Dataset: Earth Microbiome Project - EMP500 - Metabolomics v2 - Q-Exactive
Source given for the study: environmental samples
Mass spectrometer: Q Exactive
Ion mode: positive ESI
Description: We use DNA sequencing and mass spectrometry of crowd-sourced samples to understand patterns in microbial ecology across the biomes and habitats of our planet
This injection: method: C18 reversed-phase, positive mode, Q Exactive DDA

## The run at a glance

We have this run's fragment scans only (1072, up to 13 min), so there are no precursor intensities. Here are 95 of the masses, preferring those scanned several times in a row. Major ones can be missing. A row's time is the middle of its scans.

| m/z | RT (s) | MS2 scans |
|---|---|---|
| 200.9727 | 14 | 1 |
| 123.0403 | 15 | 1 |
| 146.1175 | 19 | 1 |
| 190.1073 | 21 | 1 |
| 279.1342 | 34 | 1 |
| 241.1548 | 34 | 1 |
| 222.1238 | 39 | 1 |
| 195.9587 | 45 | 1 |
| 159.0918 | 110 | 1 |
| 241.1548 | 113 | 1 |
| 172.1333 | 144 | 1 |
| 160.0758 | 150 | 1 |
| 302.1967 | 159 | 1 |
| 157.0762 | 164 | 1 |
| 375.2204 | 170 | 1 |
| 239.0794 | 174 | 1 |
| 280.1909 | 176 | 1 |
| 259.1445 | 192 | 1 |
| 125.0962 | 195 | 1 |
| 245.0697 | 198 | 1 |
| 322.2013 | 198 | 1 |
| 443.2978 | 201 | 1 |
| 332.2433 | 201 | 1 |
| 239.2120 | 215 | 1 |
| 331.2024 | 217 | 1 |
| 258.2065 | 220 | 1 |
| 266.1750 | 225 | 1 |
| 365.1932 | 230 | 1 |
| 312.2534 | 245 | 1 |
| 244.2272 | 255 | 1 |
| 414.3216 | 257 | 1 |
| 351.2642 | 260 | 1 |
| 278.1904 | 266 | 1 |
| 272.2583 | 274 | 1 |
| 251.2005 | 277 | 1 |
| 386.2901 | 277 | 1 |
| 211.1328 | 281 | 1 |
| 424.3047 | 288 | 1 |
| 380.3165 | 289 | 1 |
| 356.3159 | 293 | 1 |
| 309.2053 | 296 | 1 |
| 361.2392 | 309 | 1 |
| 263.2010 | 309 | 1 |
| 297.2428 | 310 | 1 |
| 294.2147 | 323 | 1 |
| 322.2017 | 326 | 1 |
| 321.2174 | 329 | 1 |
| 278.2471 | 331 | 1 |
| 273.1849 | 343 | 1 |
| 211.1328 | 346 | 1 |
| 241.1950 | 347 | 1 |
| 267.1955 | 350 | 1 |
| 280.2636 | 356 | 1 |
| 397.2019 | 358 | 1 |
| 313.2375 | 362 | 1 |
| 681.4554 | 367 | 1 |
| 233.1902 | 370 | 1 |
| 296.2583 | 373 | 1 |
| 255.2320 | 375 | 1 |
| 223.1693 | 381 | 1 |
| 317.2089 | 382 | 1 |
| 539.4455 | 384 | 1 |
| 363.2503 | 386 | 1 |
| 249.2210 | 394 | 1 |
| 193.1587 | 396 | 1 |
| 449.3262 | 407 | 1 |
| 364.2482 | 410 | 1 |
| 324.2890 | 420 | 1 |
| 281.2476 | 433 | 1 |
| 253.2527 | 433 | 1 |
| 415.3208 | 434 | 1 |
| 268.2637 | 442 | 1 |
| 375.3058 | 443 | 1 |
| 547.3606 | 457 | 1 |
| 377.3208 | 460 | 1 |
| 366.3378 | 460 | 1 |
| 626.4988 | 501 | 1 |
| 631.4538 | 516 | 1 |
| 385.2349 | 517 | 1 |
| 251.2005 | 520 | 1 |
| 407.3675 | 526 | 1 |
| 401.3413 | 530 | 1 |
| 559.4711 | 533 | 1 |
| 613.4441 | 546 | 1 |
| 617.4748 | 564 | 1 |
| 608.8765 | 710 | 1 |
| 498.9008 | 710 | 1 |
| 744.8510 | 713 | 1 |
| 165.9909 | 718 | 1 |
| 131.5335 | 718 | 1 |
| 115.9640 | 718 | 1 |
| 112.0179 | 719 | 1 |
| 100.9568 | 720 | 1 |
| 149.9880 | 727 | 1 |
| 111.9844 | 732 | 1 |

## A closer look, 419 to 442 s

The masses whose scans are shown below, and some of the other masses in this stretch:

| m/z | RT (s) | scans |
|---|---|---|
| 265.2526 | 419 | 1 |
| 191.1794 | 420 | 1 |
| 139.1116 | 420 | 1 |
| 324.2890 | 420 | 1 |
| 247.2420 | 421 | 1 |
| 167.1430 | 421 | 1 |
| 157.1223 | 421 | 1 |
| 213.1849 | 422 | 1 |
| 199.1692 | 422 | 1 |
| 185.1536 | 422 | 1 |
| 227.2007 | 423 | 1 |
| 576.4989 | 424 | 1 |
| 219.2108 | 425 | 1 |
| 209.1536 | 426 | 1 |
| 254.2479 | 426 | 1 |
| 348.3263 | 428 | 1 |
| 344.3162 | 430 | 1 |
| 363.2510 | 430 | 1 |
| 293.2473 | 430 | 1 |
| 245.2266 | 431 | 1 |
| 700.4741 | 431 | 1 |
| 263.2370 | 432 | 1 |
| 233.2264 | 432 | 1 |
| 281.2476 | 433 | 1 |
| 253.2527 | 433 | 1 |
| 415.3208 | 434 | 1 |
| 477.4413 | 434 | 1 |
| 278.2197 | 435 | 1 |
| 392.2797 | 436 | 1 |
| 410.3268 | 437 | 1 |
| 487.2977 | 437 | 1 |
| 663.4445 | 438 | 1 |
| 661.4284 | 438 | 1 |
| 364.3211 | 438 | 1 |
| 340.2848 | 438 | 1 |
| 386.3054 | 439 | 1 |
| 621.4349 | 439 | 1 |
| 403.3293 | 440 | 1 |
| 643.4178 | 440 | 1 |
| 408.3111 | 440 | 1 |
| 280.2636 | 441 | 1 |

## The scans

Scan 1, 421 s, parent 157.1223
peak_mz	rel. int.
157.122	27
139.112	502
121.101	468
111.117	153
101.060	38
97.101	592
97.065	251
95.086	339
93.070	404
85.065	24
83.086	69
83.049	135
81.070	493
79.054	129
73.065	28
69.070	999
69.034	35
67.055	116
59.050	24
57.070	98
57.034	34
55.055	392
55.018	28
Tentatively Delta-nonalactone, CCCCC1CCCC(=O)O1 or a related isomer (C9H16O2, [M+H]+). Class: Lactones.
Structure candidates for C9H16O2 [M+H]+, most likely first:
  28% Delta-nonalactone, CCCCC1CCCC(=O)O1
  14% -Nonanolactone, CCCCCC1CCC(=O)O1
  5% 3-Methyl-4-octanolide, CCCCC1OC(=O)CC1C
  3% 4-Hydroxynonenal, CCCCCC(O)C=CC=O
  50% other
Assigned peaks:
  55.055 C4H7+
  57.070 C4H9+
  67.055 C5H7+ (loss of C4H10O2)
  69.070 C5H9+ (loss of C4H8O2)
  79.054 C6H7+
  81.070 C6H9+ (loss of C3H8O2)
  83.049 C5H7O+ (loss of C4H10O)
  83.086 C6H11+ (loss of C3H6O2)
  93.070 C7H9+
  95.086 C7H11+ (loss of C2H6O2)
  97.065 C6H9O+ (loss of C3H8O)
  97.101 C7H13+ (loss of C2H4O2)
  111.117 C8H15+ (loss of CH2O2)
  139.112 C9H15O+ (loss of H2O)
  157.122 C9H17O2+ precursor

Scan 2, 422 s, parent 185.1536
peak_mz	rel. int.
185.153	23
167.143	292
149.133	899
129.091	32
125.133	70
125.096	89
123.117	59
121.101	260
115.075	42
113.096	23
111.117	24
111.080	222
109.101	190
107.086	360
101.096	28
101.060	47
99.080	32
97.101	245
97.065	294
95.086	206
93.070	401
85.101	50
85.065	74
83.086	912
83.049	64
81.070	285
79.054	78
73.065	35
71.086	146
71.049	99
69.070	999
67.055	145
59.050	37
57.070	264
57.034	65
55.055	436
Likely delta-Undecalactone, CCCCCCC1CCCC(=O)O1 or a close isomer (C11H20O2, [M+H]+).
Structure candidates, most likely first:
  16% delta-Undecalactone, CCCCCCC1CCCC(=O)O1 as [M+H]+
  6% 11-hydroxyundecanoic acid, O=C(O)CCCCCCCCCCO as [M+H-H2O]+
  4% CCCCCCC1(C)CCC(=O)O1 as [M+H]+
  74% other
Assigned peaks:
  55.055 C4H7+
  57.034 C3H5O+
  57.070 C4H9+
  67.055 C5H7+
  69.070 C5H9+
  71.049 C4H7O+
  71.086 C5H11+
  79.054 C6H7+
  81.070 C6H9+
  83.049 C5H7O+
  83.086 C6H11+
  85.065 C5H9O+
  85.101 C6H13+
  93.070 C7H9+
  95.086 C7H11+ (loss of C4H10O2)
  97.065 C6H9O+ (loss of C5H12O)
  97.101 C7H13+ (loss of C4H8O2)
  101.060 C5H9O2+ (loss of C6H12)
  107.086 C8H11+
  109.101 C8H13+ (loss of C3H8O2)
  111.080 C7H11O+ (loss of C4H10O)
  115.075 C6H11O2+ (loss of C5H10)
  123.117 C9H15+ (loss of C2H6O2)
  125.096 C8H13O+ (loss of C3H8O)
  125.133 C9H17+ (loss of C2H4O2)
  149.133 C11H17+ (loss of 2 H2O)
  167.143 C11H19O+ (loss of H2O)
  185.153 C11H21O2+ precursor

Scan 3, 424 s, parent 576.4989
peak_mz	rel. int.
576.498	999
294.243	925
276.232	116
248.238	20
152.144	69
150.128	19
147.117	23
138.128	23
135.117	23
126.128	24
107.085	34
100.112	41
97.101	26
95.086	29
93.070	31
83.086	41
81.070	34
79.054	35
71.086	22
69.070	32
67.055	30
Ion formula probably C36H66NO4+.
Assigned peaks:
  83.086 C6H11+
  100.112 C6H14N+
  152.144 C10H18N+
  276.232 C18H30NO+
  294.243 C18H32NO2+
  576.498 C36H66NO4+ precursor

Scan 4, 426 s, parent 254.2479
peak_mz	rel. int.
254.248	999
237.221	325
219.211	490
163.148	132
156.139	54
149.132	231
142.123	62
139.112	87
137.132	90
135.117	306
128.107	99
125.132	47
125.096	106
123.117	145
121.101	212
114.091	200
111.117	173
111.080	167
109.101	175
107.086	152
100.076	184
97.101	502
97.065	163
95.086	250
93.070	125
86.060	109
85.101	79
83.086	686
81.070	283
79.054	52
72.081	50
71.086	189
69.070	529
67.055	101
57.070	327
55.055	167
Ion C16H32NO+, likely [M+H]+ of C16H31NO; structure open.
Assigned peaks:
  55.055 C4H7+
  57.070 C4H9+
  67.055 C5H7+
  69.070 C5H9+
  71.086 C5H11+
  72.081 C4H10N+
  79.054 C6H7+
  81.070 C6H9+
  83.086 C6H11+
  85.101 C6H13+
  86.060 C4H8NO+
  93.070 C7H9+
  95.086 C7H11+
  97.065 C6H9O+
  97.101 C7H13+
  100.076 C5H10NO+
  107.086 C8H11+
  109.101 C8H13+
  111.080 C7H11O+
  111.117 C8H15+
  114.091 C6H12NO+
  123.117 C9H15+
  125.096 C8H13O+
  125.132 C9H17+
  128.107 C7H14NO+
  135.117 C10H15+
  137.132 C10H17+
  139.112 C9H15O+
  142.123 C8H16NO+
  156.139 C9H18NO+ (loss of C7H14)
  219.211 C16H27+ (loss of H2O + NH3)
  237.221 C16H29O+ (loss of NH3)
  254.248 C16H32NO+ precursor

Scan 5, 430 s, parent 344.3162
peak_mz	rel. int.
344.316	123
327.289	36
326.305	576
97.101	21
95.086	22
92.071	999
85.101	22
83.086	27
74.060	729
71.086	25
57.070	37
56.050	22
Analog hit: Thr-C17:0 | CCCCCCCCCCCCCCCCC(=O)NC(C(=O)O)C(C)O | [M+H]+ | delta -27.9949 | -CO. That gives C20H41NO3 ([M+H]+). Treat the relationship as a lead only.
Assigned peaks:
  56.050 C3H6N+
  74.060 C3H8NO+
  83.086 C6H11+
  85.101 C6H13+
  92.071 C3H10NO2+
  95.086 C7H11+
  97.101 C7H13+
  326.305 C20H40NO2+ (loss of H2O)
  344.316 C20H42NO3+ precursor

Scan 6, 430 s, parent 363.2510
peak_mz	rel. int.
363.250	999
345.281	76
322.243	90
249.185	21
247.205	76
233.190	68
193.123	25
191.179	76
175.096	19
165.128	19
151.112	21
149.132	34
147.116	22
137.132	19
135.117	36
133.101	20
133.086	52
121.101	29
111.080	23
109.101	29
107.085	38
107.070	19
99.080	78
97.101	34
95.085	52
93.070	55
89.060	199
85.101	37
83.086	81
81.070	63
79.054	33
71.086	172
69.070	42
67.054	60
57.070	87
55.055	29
Tentatively Bis(2-ethylhexyl), CCCCC(CC)COC(=O)C=CC(=O)OCC(CC)CCCC (C20H36O4, [M+Na]+). This scan alone may not settle the call.
Structure candidates for C20H36O4 [M+Na]+, most likely first:
  58% Bis(2-ethylhexyl), CCCCC(CC)COC(=O)C=CC(=O)OCC(CC)CCCC
  9% 2-Butenedioic acid (2Z)-, dioctyl ester, CCCCCCCCOC(=O)C=CC(=O)OCCCCCCCC
  4% bis(6-methylheptyl) (Z)-but-2-enedioate, CC(C)CCCCCOC(=O)C=CC(=O)OCCCCCC(C)C
  29% other
Assigned peaks:
  55.055 C4H7+
  57.070 C4H9+
  67.054 C5H7+
  69.070 C5H9+
  71.086 C5H11+
  79.054 C6H7+
  81.070 C6H9+
  83.086 C6H11+
  85.101 C6H13+
  93.070 C7H9+
  95.085 C7H11+
  97.101 C7H13+
  99.080 C6H11O+
  107.070 C4H11O3+
  107.085 C8H11+
  109.101 C8H13+
  111.080 C7H11O+
  133.101 C10H13+
  135.117 C10H15+
  137.132 C10H17+
  147.116 C11H15+
  149.132 C11H17+
  151.112 C10H15O+
  165.128 C11H17O+
  175.096 C8H15O4+
  191.179 C14H23+
  193.123 C12H17O2+
  233.190 C16H25O+
  247.205 C17H27O+
  249.185 C16H25O2+
  363.250 C20H36NaO4+ precursor

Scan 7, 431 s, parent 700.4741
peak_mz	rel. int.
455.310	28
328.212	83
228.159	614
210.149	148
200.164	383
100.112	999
Composition C36H66N3O10+; not identified further.
Assigned peaks:
  100.112 C6H14N+
  200.164 C11H22NO2+
  210.149 C12H20NO2+
  228.159 C12H22NO3+
  328.212 C17H30NO5+

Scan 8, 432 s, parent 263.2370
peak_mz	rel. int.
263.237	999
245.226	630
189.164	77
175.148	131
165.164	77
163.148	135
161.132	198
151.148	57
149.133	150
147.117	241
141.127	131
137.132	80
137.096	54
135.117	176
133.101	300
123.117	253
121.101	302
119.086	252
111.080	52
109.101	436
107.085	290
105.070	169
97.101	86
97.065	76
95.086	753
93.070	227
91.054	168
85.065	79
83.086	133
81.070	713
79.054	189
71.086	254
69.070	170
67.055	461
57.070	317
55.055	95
Composition C18H31O+; not identified further. Class: Fatty Acyls.
Assigned peaks:
  55.055 C4H7+
  57.070 C4H9+
  67.055 C5H7+
  69.070 C5H9+
  71.086 C5H11+
  79.054 C6H7+
  81.070 C6H9+
  83.086 C6H11+
  85.065 C5H9O+
  91.054 C7H7+
  93.070 C7H9+
  95.086 C7H11+
  97.065 C6H9O+
  97.101 C7H13+
  105.070 C8H9+
  107.085 C8H11+
  109.101 C8H13+
  111.080 C7H11O+
  119.086 C9H11+
  123.117 C9H15+
  133.101 C10H13+
  135.117 C10H15+
  137.096 C9H13O+
  137.132 C10H17+
  141.127 C9H17O+
  147.117 C11H15+
  149.133 C11H17+
  151.148 C11H19+
  161.132 C12H17+
  163.148 C12H19+
  165.164 C12H21+ (loss of C6H10O)
  175.148 C13H19+ (loss of C5H12O)
  189.164 C14H21+ (loss of C4H10O)
  245.226 C18H29+ (loss of H2O)
  263.237 C18H31O+ precursor

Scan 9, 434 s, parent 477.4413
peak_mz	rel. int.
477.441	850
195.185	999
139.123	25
Tentative formulas, best first: C30H57N2O2+, score 0.84. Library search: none.

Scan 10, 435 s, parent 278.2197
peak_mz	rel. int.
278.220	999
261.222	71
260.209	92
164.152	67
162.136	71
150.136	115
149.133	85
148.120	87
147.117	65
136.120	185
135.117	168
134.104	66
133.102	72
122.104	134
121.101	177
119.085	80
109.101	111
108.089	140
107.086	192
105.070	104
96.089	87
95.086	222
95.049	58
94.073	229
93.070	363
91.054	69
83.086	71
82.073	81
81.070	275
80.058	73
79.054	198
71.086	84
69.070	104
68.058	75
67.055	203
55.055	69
Composition C18H29O2+; not identified further. What was isolated is the M+1 isotope of that ion.

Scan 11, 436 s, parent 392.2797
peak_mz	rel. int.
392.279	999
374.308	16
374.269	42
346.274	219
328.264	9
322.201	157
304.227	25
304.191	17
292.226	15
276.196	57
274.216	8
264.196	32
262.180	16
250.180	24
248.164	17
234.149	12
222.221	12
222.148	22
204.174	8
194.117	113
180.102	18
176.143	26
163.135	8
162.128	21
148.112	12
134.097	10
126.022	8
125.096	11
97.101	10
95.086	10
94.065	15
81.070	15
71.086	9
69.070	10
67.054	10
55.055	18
Composition C23H38NO4+; not identified further.
Assigned peaks:
  55.055 C4H7+
  67.054 C5H7+
  69.070 C5H9+
  81.070 C6H9+
  94.065 C6H8N+
  95.086 C7H11+
  97.101 C7H13+
  125.096 C8H13O+
  134.097 C9H12N+
  148.112 C10H14N+
  162.128 C11H16N+
  176.143 C12H18N+
  180.102 C10H14NO2+
  194.117 C11H16NO2+
  222.148 C13H20NO2+
  222.221 C15H28N+
  234.149 C14H20NO2+
  248.164 C15H22NO2+
  250.180 C15H24NO2+
  262.180 C16H24NO2+
  264.196 C16H26NO2+
  276.196 C17H26NO2+
  292.226 C18H30NO2+
  304.191 C18H26NO3+ (loss of C5H12O)
  304.227 C19H30NO2+ (loss of C4H8O2)
  322.201 C18H28NO4+ (loss of C5H10)
  328.264 C22H34NO+ (loss of CH2O2 + H2O)
  346.274 C22H36NO2+ (loss of CH2O2)
  374.269 C23H36NO3+ (loss of H2O)
  392.279 C23H38NO4+ precursor

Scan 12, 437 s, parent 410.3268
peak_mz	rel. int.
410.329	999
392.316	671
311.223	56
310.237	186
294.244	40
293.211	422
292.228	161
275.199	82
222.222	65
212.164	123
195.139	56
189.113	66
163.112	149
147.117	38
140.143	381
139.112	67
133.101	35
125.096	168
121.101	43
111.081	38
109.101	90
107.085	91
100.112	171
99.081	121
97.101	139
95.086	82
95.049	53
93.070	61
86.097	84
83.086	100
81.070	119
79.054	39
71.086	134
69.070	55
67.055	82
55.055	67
Composition C24H44NO4+; not identified further.
Assigned peaks:
  55.055 C4H7+
  67.055 C5H7+
  69.070 C5H9+
  71.086 C5H11+
  79.054 C6H7+
  81.070 C6H9+
  83.086 C6H11+
  86.097 C5H12N+
  93.070 C7H9+
  95.049 C6H7O+
  95.086 C7H11+
  97.101 C7H13+
  99.081 C6H11O+
  100.112 C6H14N+
  107.085 C8H11+
  109.101 C8H13+
  111.081 C7H11O+
  125.096 C8H13O+
  133.101 C10H13+
  139.112 C9H15O+
  140.143 C9H18N+
  147.117 C11H15+
  163.112 C11H15O+
  189.113 C9H17O4+
  195.139 C12H19O2+
  212.164 C12H22NO2+
  222.222 C15H28N+
  292.228 C18H30NO2+
  293.211 C18H29O3+
  392.316 C24H42NO3+ (loss of H2O)
  410.329 C24H44NO4+ precursor

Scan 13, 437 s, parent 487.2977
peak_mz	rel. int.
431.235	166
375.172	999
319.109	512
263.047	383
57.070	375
Tentatively CC(C)(C)c1cc2c(c(C(C)(C)C)c1)OP(=O)(O)Oc1c(cc(C(C)(C)C)cc1C(C)(C)C)C2 (C29H43O4P, [M+H]+).
Structure candidates for C29H43O4P [M+H]+, most likely first:
  53% CC(C)(C)c1cc2c(c(C(C)(C)C)c1)OP(=O)(O)Oc1c(cc(C(C)(C)C)cc1C(C)(C)C)C2
  4% CC(C)(C)c1ccc2c(C(C)(C)C)c1Cc1c(C(C)(C)C)ccc(c1C(C)(C)C)OP(=O)(O)O2
  4% COP1(=O)Oc2c(cc(C(C)(C)C)cc2C(C)(C)C)-c2cc(C(C)(C)C)cc(C(C)(C)C)c2O1
  4% CC(C)(C)c1cc2c(c(C(C)(C)C)c1)Cc1c(cc(C(C)(C)C)cc1C(C)(C)C)OP(=O)(O)O2
  35% other
Assigned peaks:
  57.070 C4H9+
  263.047 C13H12O4P+
  319.109 C17H20O4P+
  375.172 C21H28O4P+
  431.235 C25H36O4P+ (loss of C4H8)

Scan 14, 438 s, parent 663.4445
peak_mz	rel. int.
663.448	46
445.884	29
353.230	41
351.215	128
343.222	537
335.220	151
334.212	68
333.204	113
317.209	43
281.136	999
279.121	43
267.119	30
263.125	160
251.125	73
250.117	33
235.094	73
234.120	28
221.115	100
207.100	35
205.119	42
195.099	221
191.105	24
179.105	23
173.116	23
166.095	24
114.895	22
No confident formula. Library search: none.

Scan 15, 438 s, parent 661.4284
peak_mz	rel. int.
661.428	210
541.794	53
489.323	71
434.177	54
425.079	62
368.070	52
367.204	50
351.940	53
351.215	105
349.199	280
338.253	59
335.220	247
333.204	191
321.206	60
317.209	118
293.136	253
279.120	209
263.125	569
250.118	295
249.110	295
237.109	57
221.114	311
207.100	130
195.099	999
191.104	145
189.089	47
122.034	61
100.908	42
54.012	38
Ion formula probably C36H62NaO9+. Another ion of the same compound would help confirm this.
Assigned peaks:
  189.089 C10H14NaO2+
  191.104 C10H16NaO2+
  195.099 C9H16NaO3+
  207.100 C10H16NaO3+
  221.114 C11H18NaO3+
  237.109 C11H18NaO4+
  249.110 C12H18NaO4+
  263.125 C13H20NaO4+
  279.120 C13H20NaO5+
  293.136 C14H22NaO5+
  317.209 C18H30NaO3+
  321.206 C19H29O4+
  333.204 C18H30NaO4+
  335.220 C18H32NaO4+
  349.199 C18H30NaO5+
  351.215 C18H32NaO5+
  661.428 C36H62NaO9+ precursor

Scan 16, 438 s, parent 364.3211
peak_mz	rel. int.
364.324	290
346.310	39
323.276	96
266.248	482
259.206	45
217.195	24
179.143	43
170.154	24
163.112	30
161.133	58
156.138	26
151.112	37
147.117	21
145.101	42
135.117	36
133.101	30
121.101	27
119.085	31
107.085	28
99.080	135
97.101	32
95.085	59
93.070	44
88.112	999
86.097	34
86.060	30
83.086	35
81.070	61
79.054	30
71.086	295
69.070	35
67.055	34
Composition C23H42NO2+; not identified further.
Assigned peaks:
  71.086 C5H11+
  81.070 C6H9+
  88.112 C5H14N+
  93.070 C7H9+
  95.085 C7H11+
  99.080 C6H11O+
  145.101 C11H13+
  161.133 C12H17+
  179.143 C12H19O+
  266.248 C17H32NO+ (loss of C6H10O)
  364.324 C23H42NO2+ precursor

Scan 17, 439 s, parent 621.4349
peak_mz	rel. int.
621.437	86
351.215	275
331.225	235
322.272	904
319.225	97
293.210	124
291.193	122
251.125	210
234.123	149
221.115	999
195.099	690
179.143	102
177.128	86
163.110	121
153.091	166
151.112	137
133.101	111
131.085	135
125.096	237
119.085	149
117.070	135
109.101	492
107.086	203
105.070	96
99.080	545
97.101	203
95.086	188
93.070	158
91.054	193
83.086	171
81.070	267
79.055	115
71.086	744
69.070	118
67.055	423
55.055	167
Ion C36H61O8+, likely [M+H]+ of C36H60O8; structure open. Another ion of the same compound would help confirm this.
Assigned peaks:
  55.055 C4H7+
  67.055 C5H7+
  69.070 C5H9+
  71.086 C5H11+
  79.055 C6H7+
  81.070 C6H9+
  83.086 C6H11+
  91.054 C7H7+
  93.070 C7H9+
  95.086 C7H11+
  97.101 C7H13+
  99.080 C6H11O+
  105.070 C8H9+
  107.086 C8H11+
  109.101 C8H13+
  117.070 C9H9+
  119.085 C9H11+
  125.096 C8H13O+
  131.085 C10H11+
  133.101 C10H13+
  151.112 C10H15O+
  153.091 C9H13O2+
  177.128 C12H17O+
  179.143 C12H19O+
  621.437 C36H61O8+ precursor

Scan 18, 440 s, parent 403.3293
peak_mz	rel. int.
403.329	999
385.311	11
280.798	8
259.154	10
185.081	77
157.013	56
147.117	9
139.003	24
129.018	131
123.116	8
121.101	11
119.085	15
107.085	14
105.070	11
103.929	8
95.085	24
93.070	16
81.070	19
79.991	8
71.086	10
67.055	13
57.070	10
Low-mass fragments fit 157.013 C6H5O5+, 147.117 C11H15+, 129.018 C5H5O4+, 107.085 C8H11+, 105.070 C8H9+, 95.085 C7H11+, 93.070 C7H9+, 81.070 C6H9+, 71.086 C5H11+, 67.055 C5H7+, 57.070 C4H9+. No confident formula. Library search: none.

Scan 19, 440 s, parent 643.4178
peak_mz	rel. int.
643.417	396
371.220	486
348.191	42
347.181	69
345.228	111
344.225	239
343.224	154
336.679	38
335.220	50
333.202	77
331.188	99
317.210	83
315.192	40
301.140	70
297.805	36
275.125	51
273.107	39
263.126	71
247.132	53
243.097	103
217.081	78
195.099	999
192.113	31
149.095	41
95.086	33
Comes out with scan 17, and the two masses fit one molecule, C36H60O8, as [M+H]+ there and [M+Na]+ here. So this ion is probably C36H60NaO8+.
Assigned peaks:
  195.099 C9H16NaO3+
  263.126 C13H20NaO4+
  275.125 C14H20NaO4+
  331.188 C18H28NaO4+
  343.224 C20H32NaO3+
  371.220 C21H32NaO4+
  643.417 C36H60NaO8+ precursor

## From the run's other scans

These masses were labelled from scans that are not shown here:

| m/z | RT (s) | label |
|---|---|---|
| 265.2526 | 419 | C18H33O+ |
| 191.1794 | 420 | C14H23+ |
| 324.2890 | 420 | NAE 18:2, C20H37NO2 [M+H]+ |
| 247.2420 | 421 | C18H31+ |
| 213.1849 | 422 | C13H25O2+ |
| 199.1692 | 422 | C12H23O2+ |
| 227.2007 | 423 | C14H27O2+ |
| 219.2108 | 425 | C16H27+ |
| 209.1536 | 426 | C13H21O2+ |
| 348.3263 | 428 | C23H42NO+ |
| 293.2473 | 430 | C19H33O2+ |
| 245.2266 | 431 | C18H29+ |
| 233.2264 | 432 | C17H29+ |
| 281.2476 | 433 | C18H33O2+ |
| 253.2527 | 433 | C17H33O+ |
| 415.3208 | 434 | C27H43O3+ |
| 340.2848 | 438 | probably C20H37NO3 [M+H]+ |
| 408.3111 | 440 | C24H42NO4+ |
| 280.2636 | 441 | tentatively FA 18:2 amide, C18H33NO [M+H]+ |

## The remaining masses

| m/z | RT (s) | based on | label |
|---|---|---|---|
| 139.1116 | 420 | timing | probably [M+H-H2O]+ of the molecule that gives 157.1223 (tentatively Delta-nonalactone or an isomer) |
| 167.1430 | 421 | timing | probably [M+H-H2O]+ of the molecule that gives 185.1536 (likely delta-Undecalactone or an isomer) |
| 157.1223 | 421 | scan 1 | tentatively Delta-nonalactone or an isomer, C9H16O2 [M+H]+ |
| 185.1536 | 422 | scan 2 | likely delta-Undecalactone or an isomer, C11H20O2 [M+H]+ |
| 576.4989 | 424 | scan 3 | tentatively C36H66NO4+ |
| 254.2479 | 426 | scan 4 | probably C16H31NO [M+H]+ |
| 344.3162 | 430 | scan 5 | probably C20H41NO3 [M+H]+ |
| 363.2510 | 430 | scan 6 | tentatively Bis(2-ethylhexyl), C20H36O4 [M+Na]+, usually a lab contaminant |
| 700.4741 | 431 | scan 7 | C36H66N3O10+ |
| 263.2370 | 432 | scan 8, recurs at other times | C18H31O+ (perhaps background, or a peak's tail) |
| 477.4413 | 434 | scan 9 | unassigned |
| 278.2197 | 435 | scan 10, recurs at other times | perhaps an isotope peak of C18H29O2+ (perhaps background, or a peak's tail) |
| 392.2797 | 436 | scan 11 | C23H38NO4+ |
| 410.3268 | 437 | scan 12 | C24H44NO4+ |
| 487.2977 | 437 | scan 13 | tentatively CC(C)(C)c1cc2c(c(C(C)(C)C)c1)OP(=O)(O)Oc1c(cc(C(C)(C)C)cc1C(C)(C)C)C2, C29H43O4P [M+H]+, usually a lab contaminant |
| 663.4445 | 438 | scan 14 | unassigned |
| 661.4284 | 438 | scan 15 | tentatively C36H62NaO9+ |
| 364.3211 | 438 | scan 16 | C23H42NO2+ |
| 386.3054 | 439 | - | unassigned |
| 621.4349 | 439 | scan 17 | probably C36H60O8 [M+H]+ |
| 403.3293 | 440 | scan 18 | unassigned |
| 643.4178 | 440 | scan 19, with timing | probably [M+Na]+ of the molecule that gives 621.4349 (C36H60O8) |

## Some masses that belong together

- At 421 s, 2 masses probably come from one molecule, tentatively Delta-nonalactone or an isomer (C9H16O2): 157.1223 [M+H]+ and 139.1116 [M+H-H2O]+.
- At 422 s, 2 masses probably come from one molecule, likely delta-Undecalactone or an isomer (C11H20O2): 185.1536 [M+H]+ and 167.1430 [M+H-H2O]+.
- At 439 s, 2 masses probably come from one molecule, C36H60O8: 621.4349 [M+H]+ and 643.4178 [M+Na]+.